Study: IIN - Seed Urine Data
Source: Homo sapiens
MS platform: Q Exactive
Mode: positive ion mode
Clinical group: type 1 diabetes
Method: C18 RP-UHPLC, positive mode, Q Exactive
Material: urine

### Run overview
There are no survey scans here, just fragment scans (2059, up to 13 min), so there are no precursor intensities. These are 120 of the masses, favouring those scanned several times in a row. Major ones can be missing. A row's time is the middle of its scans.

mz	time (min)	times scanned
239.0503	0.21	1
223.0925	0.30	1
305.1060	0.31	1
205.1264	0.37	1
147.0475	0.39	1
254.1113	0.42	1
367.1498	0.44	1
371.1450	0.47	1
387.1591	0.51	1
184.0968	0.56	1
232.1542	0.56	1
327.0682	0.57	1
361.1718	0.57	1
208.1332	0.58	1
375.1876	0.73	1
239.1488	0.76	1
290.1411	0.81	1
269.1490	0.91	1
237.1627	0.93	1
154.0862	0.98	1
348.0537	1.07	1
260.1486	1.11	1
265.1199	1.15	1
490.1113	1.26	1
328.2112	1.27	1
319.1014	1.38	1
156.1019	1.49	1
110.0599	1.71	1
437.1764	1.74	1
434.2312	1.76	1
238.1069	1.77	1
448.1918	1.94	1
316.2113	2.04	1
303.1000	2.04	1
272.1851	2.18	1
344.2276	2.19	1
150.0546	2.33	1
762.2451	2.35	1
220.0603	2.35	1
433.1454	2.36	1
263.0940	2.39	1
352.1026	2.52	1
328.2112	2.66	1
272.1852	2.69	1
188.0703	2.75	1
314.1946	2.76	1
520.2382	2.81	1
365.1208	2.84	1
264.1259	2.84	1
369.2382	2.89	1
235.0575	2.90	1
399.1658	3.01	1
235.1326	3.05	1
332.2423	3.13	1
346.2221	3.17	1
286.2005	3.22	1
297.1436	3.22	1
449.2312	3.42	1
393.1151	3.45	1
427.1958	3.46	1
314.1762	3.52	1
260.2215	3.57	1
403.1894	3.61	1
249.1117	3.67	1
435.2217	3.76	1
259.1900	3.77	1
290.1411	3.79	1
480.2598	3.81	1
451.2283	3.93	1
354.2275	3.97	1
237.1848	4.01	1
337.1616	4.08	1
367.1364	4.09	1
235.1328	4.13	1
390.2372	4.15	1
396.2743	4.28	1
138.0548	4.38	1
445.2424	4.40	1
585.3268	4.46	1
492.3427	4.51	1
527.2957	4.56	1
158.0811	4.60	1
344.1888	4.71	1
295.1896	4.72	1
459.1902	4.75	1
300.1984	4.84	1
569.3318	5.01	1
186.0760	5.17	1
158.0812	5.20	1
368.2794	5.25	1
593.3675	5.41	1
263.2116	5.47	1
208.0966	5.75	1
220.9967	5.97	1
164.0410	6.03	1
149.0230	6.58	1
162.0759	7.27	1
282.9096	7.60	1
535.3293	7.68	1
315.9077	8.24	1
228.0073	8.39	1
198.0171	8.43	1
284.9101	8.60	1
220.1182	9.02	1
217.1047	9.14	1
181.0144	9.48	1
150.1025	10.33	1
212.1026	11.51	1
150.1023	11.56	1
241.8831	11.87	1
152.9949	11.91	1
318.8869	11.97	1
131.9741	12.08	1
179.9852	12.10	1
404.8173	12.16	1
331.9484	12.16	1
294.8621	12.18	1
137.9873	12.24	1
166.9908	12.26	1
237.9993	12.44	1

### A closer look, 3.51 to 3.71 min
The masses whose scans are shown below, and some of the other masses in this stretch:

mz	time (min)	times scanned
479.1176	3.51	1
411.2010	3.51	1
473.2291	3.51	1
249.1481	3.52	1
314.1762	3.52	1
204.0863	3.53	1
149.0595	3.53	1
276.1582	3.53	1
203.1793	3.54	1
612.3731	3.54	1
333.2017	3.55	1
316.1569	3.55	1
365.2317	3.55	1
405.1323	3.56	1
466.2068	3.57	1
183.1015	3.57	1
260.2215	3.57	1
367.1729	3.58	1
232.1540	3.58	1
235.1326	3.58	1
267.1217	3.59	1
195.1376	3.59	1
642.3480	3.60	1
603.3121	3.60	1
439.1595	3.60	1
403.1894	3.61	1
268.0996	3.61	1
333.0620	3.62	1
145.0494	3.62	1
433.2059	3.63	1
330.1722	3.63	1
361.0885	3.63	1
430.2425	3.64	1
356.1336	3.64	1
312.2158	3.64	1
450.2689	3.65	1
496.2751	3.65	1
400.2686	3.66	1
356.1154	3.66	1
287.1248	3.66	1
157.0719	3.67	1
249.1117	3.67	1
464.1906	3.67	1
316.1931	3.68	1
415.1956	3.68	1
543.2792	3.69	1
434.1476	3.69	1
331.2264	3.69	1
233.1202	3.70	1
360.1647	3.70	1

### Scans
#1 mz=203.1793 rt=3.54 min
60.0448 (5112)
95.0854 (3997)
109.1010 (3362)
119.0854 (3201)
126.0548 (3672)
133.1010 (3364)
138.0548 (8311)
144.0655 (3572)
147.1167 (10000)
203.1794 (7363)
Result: Mass differences fit C4H8 to 147.1167. Fragments with one fitting formula: 147.1167 C11H15+, 133.1010 C10H13+, 119.0854 C9H11+, 109.1010 C8H13+, 95.0854 C7H11+. Formula: undetermined. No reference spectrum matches.

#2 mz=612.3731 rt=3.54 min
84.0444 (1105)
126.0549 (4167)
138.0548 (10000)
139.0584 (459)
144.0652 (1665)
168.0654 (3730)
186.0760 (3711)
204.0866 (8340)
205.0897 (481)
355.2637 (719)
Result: Likely formula C32H53NO10 ([M+H]+, ion C32H54NO10+). Confidence 0.98.
Peak assignments: 84.0444 C4H6NO+; 126.0549 C6H8NO2+; 138.0548 C7H8NO2+; 144.0652 C6H10NO3+; 168.0654 C8H10NO3+; 186.0760 C8H12NO4+; 204.0866 C8H14NO5+; 355.2637 C24H35O2+
Structure candidates for C32H53NO10 [M+H]+, most likely first: CC(=O)NC1C(OC2CCC3(C)C(C2)C(O)C(O)C2C4CCC(C(C)CCC(=O)O)C4(C)CCC23)OC(CO)C(O)C1O, p=12%; CC(=O)NC1C(OC2CCC3(C)C(C2)CC(O)C2C3CC(O)C3(C)C(C(C)CCC(=O)O)CCC23)OC(CO)C(O)C1O, p=11%; CC(=O)NC1C(OC2C(O)C3C4CCC(C(C)CCC(=O)O)C4(C)CCC3C3(C)CCC(O)CC23)OC(CO)C(O)C1O (in silico), p=6%; not listed, p=71%

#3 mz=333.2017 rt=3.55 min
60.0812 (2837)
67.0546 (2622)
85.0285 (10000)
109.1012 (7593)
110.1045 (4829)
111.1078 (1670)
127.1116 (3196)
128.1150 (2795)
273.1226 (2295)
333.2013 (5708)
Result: Tentative composition C15H29N2O6+. Confidence 0.67.
Peak assignments: 60.0812 C3H10N+; 67.0546 C5H7+; 85.0285 C4H5O2+; 109.1012 C8H13+; 127.1116 C8H15O+; 333.2013 precursor

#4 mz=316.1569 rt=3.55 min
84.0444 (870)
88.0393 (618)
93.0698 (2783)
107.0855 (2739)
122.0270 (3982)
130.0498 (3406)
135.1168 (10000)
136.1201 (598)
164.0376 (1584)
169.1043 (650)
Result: Ranked ion formulas (unconfirmed): C15H26NO4S+, score 0.71. If right, neutral C15H25NO4S, [M+H]+. If C15H26NO4S+: peaks explained: 169.1043 C10H17S+, 164.0376 C5H10NO3S+, 135.1168 C10H15+, 130.0498 C5H8NO3+, 122.0270 C3H8NO2S+, 107.0855 C8H11+, 93.0698 C7H9+, 88.0393 C3H6NO2+, 84.0444 C4H6NO+. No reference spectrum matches.

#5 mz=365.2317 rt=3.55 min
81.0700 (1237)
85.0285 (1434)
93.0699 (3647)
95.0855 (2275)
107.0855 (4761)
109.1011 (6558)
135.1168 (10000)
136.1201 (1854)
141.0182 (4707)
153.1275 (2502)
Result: The ion is C21H33O5+. Confidence 0.94.
Peak assignments: 81.0700 C6H9+; 85.0285 C4H5O2+; 93.0699 C7H9+; 95.0855 C7H11+; 107.0855 C8H11+; 109.1011 C8H13+; 135.1168 C10H15+; 141.0182 C6H5O4+; 153.1275 C10H17O+

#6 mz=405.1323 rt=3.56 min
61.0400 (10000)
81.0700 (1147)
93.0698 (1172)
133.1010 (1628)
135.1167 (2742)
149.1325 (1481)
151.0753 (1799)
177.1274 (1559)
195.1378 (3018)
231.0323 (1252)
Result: Fragments with one fitting formula: 149.1325 C11H17+, 135.1167 C10H15+, 133.1010 C10H13+, 93.0698 C7H9+, 81.0700 C6H9+. Ranked ion formulas (unconfirmed): C16H25N2O8S+, score 0.44. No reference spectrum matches.

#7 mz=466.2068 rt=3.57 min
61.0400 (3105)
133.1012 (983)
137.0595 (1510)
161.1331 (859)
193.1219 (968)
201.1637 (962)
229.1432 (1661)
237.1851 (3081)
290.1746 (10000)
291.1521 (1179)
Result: Likely formula C23H31NO9 ([M+H]+, ion C23H32NO9+). Confidence 0.90.
Peak assignments: 133.1012 C10H13+; 137.0595 C8H9O2+; 161.1331 C12H17+; 193.1219 C12H17O2+; 201.1637 C15H21+; 229.1432 C12H21O4+; 237.1851 C15H25O2+; 290.1746 C17H24NO3+

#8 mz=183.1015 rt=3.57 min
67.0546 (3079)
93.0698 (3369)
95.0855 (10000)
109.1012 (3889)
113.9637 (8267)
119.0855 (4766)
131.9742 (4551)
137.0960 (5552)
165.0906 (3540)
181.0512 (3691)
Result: Likely formula C10H14O3 ([M+H]+, ion C10H15O3+). Confidence 0.78.
Peak assignments: 67.0546 C5H7+; 93.0698 C7H9+ loss of C3H6O3; 95.0855 C7H11+ loss of C3H4O3; 109.1012 C8H13+ loss of C2H2O3; 119.0855 C9H11+ loss of CH2O2 + H2O; 137.0960 C9H13O+ loss of CH2O2; 165.0906 C10H13O2+ loss of H2O

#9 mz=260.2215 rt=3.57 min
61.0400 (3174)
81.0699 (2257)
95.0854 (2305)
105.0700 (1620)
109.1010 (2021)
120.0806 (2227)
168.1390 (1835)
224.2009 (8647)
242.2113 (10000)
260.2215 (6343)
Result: Tentative composition C14H30NO3+. Confidence 0.84.
Peak assignments: 81.0699 C6H9+; 95.0854 C7H11+; 105.0700 C8H9+; 109.1010 C8H13+; 224.2009 C14H26NO+ loss of 2 H2O; 242.2113 C14H28NO2+ loss of H2O; 260.2215 precursor

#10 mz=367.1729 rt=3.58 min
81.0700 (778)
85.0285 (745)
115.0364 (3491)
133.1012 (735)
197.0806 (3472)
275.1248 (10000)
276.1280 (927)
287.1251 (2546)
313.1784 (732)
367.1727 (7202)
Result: Fragments with one fitting formula: 133.1012 C10H13+, 85.0285 C4H5O2+, 81.0700 C6H9+. Ranked ion formulas (unconfirmed): C17H28NaO7+, score 0.08. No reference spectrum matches.

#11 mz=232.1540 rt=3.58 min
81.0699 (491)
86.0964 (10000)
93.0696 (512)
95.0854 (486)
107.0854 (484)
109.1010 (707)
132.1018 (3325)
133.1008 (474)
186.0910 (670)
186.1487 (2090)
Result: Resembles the [M+H]+ spectrum of N-acetyl-l-leucine (CC(O)=NC(CC(C)C)C(=O)O, m/z 174.1125); the precursor differs by +C3H6O. That gives C11H21NO4 ([M+H]+). Treat the relationship as a lead only.
Peak assignments: 86.0964 C5H12N+; 132.1018 C6H14NO2+; 133.1008 C10H13+; 186.1487 C10H20NO2+ loss of CH2O2

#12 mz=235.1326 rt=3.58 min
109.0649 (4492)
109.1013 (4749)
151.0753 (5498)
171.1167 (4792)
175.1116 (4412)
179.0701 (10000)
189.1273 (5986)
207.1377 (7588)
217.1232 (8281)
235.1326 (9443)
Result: Mass differences fit H2O to 217.1232, CO to 207.1377, CH2O2 to 189.1273, C4H8 to 179.0701. Fragments with one fitting formula: 171.1167 C13H15+, 109.1013 C8H13+, 109.0649 C7H9O+. Formula: undetermined. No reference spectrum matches.

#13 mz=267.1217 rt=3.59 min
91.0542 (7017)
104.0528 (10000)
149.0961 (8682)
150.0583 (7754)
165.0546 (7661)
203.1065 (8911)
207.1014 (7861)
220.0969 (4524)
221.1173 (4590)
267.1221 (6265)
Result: Tentative composition C14H19O5+. This ion alone may not settle the call. Confidence 0.81.
Peak assignments: 91.0542 C7H7+; 149.0961 C10H13O+; 165.0546 C9H9O3+; 203.1065 C13H15O2+ loss of CH2O2 + H2O; 207.1014 C12H15O3+ loss of C2H4O2; 221.1173 C13H17O3+ loss of CH2O2; 267.1221 precursor

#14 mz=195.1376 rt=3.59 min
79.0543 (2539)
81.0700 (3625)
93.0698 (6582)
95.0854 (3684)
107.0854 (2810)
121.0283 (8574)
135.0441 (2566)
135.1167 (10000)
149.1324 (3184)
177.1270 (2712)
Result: Mass differences fit H2O to 177.1270, CH2O2 to 149.1324, C2H4O2 to 135.1167. Fragments with one fitting formula: 149.1324 C11H17+, 135.1167 C10H15+, 107.0854 C8H11+, 95.0854 C7H11+, 93.0698 C7H9+, 81.0700 C6H9+, 79.0543 C6H7+. Formula: undetermined. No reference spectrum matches.

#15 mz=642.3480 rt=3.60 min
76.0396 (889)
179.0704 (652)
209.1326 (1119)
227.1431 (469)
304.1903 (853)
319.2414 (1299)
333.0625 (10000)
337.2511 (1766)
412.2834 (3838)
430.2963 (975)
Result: Likely formula C32H51NO12 ([M+H]+, ion C32H52NO12+). Confidence 0.97. Class: Steroids and steroid derivatives.
Peak assignments: 76.0396 C2H6NO2+; 179.0704 C10H11O3+; 209.1326 C16H17+; 227.1431 C16H19O+; 304.1903 C18H26NO3+; 319.2414 C24H31+; 333.0625 C19H11NO5+•; 337.2511 C24H33O+; 412.2834 C26H38NO3+; 430.2963 C26H40NO4+
Structure candidates for C32H51NO12 [M+H]+, most likely first: CC(CCC(=O)NCC(=O)O)C1CCC2C3C(O)CC4CC(OC5OC(C(=O)O)C(O)C(O)C5O)CCC4(C)C3CC(O)C12C, p=43%; CC(CCC(=O)NCC(=O)O)C1CCC2C3CCC4CC(OC5OC(C(=O)O)C(O)C(O)C5O)CC(O)C4(C)C3CC(O)C12C, p=9%; not listed, p=48%

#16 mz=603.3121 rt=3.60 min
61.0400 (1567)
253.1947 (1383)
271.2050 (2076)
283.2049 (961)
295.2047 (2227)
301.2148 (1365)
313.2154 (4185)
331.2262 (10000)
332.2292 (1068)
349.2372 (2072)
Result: Ranked ion formulas (unconfirmed): C28H47N2O12+, score 0.26. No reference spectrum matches.

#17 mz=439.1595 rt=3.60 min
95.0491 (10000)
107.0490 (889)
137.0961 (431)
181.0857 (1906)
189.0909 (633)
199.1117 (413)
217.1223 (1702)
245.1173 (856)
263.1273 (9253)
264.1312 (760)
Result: Tentative composition C21H27O10+. Confidence 0.83.
Peak assignments: 95.0491 C6H7O+; 107.0490 C7H7O+; 137.0961 C9H13O+; 181.0857 C10H13O3+; 189.0909 C12H13O2+; 199.1117 C14H15O+; 217.1223 C14H17O2+; 245.1173 C15H17O3+; 263.1273 C15H19O4+

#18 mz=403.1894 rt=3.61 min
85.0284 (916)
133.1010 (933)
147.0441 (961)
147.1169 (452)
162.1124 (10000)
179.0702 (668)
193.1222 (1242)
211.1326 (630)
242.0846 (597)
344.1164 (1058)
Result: Mass differences fit C3H9N to 344.1164. Fragments with one fitting formula: 162.1124 C7H16NO3+, 133.1010 C10H13+, 85.0284 C4H5O2+. Ranked ion formulas (unconfirmed): C18H31N2O6S+, score 0.39. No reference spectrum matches.

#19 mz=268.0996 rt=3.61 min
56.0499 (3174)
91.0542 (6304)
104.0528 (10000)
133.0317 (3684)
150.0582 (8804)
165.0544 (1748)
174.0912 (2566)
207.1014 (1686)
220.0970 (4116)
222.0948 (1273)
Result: Level 3: C13H17NO3S | [M+H]+ | CSCCC(NC(=O)Cc1ccccc1)C(=O)O or isomer.
Peak assignments: 56.0499 C3H6N+; 91.0542 C7H7+; 104.0528 C4H10NS+; 133.0317 C5H9O2S+; 150.0582 C5H12NO2S+; 174.0912 C11H12NO+ loss of C2H6O2S; 220.0970 C12H14NO3+ loss of CH4S; 222.0948 C12H16NOS+ loss of CH2O2

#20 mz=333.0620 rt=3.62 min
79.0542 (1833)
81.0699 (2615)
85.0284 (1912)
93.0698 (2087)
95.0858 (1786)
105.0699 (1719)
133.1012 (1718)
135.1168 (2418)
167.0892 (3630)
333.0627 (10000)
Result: The ion is C12H14N4NaO4S+. Confidence 0.95. Class: Benzene and substituted derivatives. This ion alone may not settle the call.
Peak assignments: 79.0542 C6H7+; 81.0699 C6H9+; 85.0284 C4H5O2+; 93.0698 C7H9+; 95.0858 C7H11+; 105.0699 C8H9+; 133.1012 C10H13+; 333.0627 precursor

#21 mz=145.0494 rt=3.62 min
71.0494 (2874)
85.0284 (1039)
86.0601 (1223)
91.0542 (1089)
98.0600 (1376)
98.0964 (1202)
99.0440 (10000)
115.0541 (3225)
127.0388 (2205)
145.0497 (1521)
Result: The ion is C6H9O4+. Confidence 1.00.
Peak assignments: 71.0494 C4H7O+ loss of C2H2O3; 85.0284 C4H5O2+ loss of C2H4O2; 99.0440 C5H7O2+ loss of CH2O2; 127.0388 C6H7O3+ loss of H2O; 145.0497 precursor

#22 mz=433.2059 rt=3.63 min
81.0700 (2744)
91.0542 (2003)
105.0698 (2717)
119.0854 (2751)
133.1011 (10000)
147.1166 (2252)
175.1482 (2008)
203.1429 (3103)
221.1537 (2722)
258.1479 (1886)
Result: Likely formula C20H32O10 ([M+H]+, ion C20H33O10+). This scan alone may not settle the call. Confidence 0.76.
Peak assignments: 81.0700 C6H9+; 91.0542 C7H7+; 105.0698 C8H9+; 119.0854 C9H11+; 133.1011 C10H13+; 147.1166 C11H15+; 175.1482 C13H19+; 203.1429 C14H19O+; 221.1537 C14H21O2+

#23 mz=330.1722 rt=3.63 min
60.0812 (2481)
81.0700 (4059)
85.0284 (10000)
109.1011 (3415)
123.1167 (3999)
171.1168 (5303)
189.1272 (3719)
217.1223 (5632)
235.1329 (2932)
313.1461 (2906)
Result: Tentative composition C16H28NO4S+. This scan alone may not settle the call. Confidence 0.76.
Peak assignments: 60.0812 C3H10N+; 81.0700 C6H9+; 85.0284 C4H5O2+; 109.1011 C8H13+; 123.1167 C9H15+; 171.1168 C13H15+; 189.1272 C13H17O+; 217.1223 C14H17O2+; 235.1329 C14H19O3+; 313.1461 C16H25O4S+ loss of NH3

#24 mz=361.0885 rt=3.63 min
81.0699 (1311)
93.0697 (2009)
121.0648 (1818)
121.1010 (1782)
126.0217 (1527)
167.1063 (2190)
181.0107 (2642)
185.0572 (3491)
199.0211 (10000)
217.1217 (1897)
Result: Likely formula C16H18O8 ([M+Na]+, ion C16H18NaO8+). Confidence 0.92. Class: Organooxygen compounds.
Peak assignments: 81.0699 C6H9+; 93.0697 C7H9+; 121.0648 C8H9O+; 121.1010 C9H13+; 167.1063 C10H15O2+; 181.0107 C6H6NaO5+; 185.0572 C10H10NaO2+; 199.0211 C6H8NaO6+

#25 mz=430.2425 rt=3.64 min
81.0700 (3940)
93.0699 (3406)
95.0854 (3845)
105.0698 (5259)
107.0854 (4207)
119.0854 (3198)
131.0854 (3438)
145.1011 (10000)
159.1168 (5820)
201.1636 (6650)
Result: Likely formula C21H32O8 ([M+NH4]+, ion C21H36NO8+). Confidence 0.99.
Peak assignments: 81.0700 C6H9+; 93.0699 C7H9+; 95.0854 C7H11+; 105.0698 C8H9+; 107.0854 C8H11+; 119.0854 C9H11+; 131.0854 C10H11+; 145.1011 C11H13+; 159.1168 C12H15+; 201.1636 C15H21+

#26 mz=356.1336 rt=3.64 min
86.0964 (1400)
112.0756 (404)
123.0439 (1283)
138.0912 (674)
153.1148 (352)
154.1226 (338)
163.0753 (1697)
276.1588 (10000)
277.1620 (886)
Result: Appears at about the same time as scan 24, and together they fit one molecule, C16H18O8, as [M+Na]+ there and [M+NH4]+ here. So this ion is probably C16H22NO8+.

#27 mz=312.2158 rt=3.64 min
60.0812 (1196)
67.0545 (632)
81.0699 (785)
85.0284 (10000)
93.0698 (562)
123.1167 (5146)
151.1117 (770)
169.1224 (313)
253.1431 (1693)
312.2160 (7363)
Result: CAR 10:2, C17H29NO4, [M+H]+; acylcarnitine by its class-specific fragments. Double-bond position and branching are not determined.
Peak assignments: 60.0812 C3H10N+; 67.0545 C5H7+; 81.0699 C6H9+; 85.0284 C4H5O2+; 93.0698 C7H9+; 123.1167 C9H15+; 151.1117 C10H15O+; 253.1431 C14H21O4+ loss of C3H9N; 312.2160 precursor

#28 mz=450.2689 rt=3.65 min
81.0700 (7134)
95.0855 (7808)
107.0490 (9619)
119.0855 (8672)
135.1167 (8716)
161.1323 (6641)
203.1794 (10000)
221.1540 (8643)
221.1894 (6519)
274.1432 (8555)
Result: Likely formula C21H36O9 ([M+NH4]+, ion C21H40NO9+). Confidence 0.81.
Peak assignments: 81.0700 C6H9+; 95.0855 C7H11+; 107.0490 C7H7O+; 119.0855 C9H11+; 135.1167 C10H15+; 161.1323 C12H17+; 203.1794 C15H23+; 221.1540 C14H21O2+; 221.1894 C15H25O+

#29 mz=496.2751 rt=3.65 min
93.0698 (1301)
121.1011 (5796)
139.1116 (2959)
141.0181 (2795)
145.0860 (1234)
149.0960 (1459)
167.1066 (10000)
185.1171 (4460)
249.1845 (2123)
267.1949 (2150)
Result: Likely formula C22H38O11 ([M+NH4]+, ion C22H42NO11+). Confidence 0.98.
Peak assignments: 93.0698 C7H9+; 121.1011 C9H13+; 139.1116 C9H15O+; 141.0181 C6H5O4+; 145.0860 C7H13O3+; 149.0960 C10H13O+; 167.1066 C10H15O2+; 185.1171 C10H17O3+; 249.1845 C16H25O2+; 267.1949 C16H27O3+

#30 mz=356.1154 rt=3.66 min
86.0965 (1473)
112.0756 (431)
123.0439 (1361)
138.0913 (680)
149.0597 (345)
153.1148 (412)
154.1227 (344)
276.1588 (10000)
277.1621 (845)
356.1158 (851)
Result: Likely formula C16H21NO6S ([M+H]+, ion C16H22NO6S+). Confidence 0.94. Class: Organic sulfuric acids and derivatives.
Peak assignments: 86.0965 C5H12N+; 112.0756 C6H10NO+; 123.0439 C7H7O2+; 138.0913 C8H12NO+; 276.1588 C16H22NO3+ loss of SO3; 356.1158 precursor
Structure candidates for C16H21NO6S [M+H]+, most likely first: O=C(C=CCCc1ccc(OS(=O)(=O)O)c(O)c1)N1CCCCC1 (in silico), p=9%; O=C(C=CCCc1ccc(O)c(OS(=O)(=O)O)c1)N1CCCCC1 (in silico), p=6%; not listed, p=85%

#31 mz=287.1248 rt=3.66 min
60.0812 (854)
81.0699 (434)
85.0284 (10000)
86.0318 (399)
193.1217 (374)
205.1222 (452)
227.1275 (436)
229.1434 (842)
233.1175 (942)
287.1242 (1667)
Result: Tentative composition C15H20NaO4+. Confidence 0.79.
Peak assignments: 81.0699 C6H9+; 85.0284 C4H5O2+; 205.1222 C13H17O2+ loss of C2H3NaO2; 227.1275 C12H19O4+ loss of C3HNa; 233.1175 C14H17O3+ loss of CH3NaO; 287.1242 precursor
Structure candidates for C15H20O4 [M+Na]+, most likely first: judaicin (eudesmane naphthofuran), CC1C(=O)OC2C1CCC1(C)C(=O)C=CC(C)(O)C21, p=20%; not listed, p=80%

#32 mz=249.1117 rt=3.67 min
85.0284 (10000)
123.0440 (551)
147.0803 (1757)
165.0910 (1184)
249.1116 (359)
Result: The ion is C14H17O4+. Confidence 0.96.
Peak assignments: 85.0284 C4H5O2+; 123.0440 C7H7O2+; 147.0803 C10H11O+; 165.0910 C10H13O2+ loss of C4H4O2; 249.1116 precursor
Structure candidates for C14H16O4 [M+H]+, most likely first: CC(C)c1ccc(C(=O)OC2COC(=O)C2)cc1 (in silico), p=14%; CC1=CC(=O)C2C(C)(O1)C1C(=O)C=C(C)OC21C, p=8%; not listed, p=78%

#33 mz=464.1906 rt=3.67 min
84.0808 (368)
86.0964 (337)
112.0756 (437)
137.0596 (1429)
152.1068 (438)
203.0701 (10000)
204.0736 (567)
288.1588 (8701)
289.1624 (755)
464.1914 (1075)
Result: Likely formula C23H29NO9 ([M+H]+, ion C23H30NO9+). Confidence 0.99. Class: Organooxygen compounds.
Peak assignments: 112.0756 C6H10NO+; 137.0596 C8H9O2+; 152.1068 C9H14NO+; 203.0701 C12H11O3+; 288.1588 C17H22NO3+; 464.1914 precursor
Structure candidates for C23H29NO9 [M+H]+, most likely first: COc1cc(C=CC=CC(=O)N2CCCCC2)ccc1OC1OC(C(=O)O)C(O)C(O)C1O (in silico), p=21%; COc1ccc(C=CC=CC(=O)N2CCCCC2)cc1OC1OC(C(=O)O)C(O)C(O)C1O (in silico), p=3%; not listed, p=76%

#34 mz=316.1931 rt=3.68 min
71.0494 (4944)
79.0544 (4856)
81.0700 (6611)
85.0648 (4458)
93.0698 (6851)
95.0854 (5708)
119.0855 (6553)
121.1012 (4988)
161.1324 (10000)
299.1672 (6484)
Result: Tentative composition C16H30NO3S+. Confidence 0.78.
Peak assignments: 71.0494 C4H7O+; 79.0544 C6H7+; 81.0700 C6H9+; 85.0648 C5H9O+; 93.0698 C7H9+; 95.0854 C7H11+; 119.0855 C9H11+; 121.1012 C9H13+; 161.1324 C12H17+; 299.1672 C16H27O3S+ loss of NH3

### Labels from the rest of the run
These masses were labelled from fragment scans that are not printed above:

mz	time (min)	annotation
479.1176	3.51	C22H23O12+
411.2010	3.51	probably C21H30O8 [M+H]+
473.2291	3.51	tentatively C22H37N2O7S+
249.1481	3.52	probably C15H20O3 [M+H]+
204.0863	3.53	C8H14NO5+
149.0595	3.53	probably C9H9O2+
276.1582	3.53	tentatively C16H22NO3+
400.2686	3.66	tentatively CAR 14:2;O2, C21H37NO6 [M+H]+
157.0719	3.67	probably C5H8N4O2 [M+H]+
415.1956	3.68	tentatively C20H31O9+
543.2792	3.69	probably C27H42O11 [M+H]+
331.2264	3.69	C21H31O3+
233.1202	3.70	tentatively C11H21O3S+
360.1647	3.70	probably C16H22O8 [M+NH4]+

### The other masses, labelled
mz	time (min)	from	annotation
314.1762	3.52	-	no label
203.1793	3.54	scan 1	no label
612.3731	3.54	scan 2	probably C32H53NO10 [M+H]+
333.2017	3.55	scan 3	tentatively C15H29N2O6+
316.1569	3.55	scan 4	no label
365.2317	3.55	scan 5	C21H33O5+
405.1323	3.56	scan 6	no label
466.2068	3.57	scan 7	probably C23H31NO9 [M+H]+
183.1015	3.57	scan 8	probably C10H14O3 [M+H]+
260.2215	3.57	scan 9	tentatively C14H30NO3+
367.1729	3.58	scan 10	no label
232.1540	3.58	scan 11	probably C11H21NO4 [M+H]+
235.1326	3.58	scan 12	no label
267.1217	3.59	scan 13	tentatively C14H19O5+
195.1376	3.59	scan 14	no label
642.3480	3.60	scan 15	probably C32H51NO12 [M+H]+
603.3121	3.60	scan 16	no label
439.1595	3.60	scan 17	tentatively C21H27O10+
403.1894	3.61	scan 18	no label
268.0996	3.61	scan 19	tentatively CSCCC(NC(=O)Cc1ccccc1)C(=O)O or an isomer, C13H17NO3S [M+H]+
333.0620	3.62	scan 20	probably C12H14N4NaO4S+
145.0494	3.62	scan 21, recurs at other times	C6H9O4+ (perhaps background, or a peak's tail)
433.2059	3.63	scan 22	probably C20H32O10 [M+H]+
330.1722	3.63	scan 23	tentatively C16H28NO4S+
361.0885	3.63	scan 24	probably C16H18O8 [M+Na]+
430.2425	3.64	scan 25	probably C21H32O8 [M+NH4]+
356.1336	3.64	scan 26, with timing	probably [M+NH4]+ of the molecule that gives 361.0885 (C16H18O8)
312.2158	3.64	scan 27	CAR 10:2, C17H29NO4 [M+H]+
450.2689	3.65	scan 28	probably C21H36O9 [M+NH4]+
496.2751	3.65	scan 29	probably C22H38O11 [M+NH4]+
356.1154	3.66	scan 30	probably C16H21NO6S [M+H]+
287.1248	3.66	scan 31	tentatively C15H20NaO4+
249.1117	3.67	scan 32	C14H17O4+
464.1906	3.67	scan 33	probably C23H29NO9 [M+H]+
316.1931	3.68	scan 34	tentatively C16H30NO3S+
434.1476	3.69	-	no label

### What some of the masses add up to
- At 3.63 min, 2 masses probably come from one molecule, C16H18O8: 361.0885 [M+Na]+ and 356.1336 [M+NH4]+.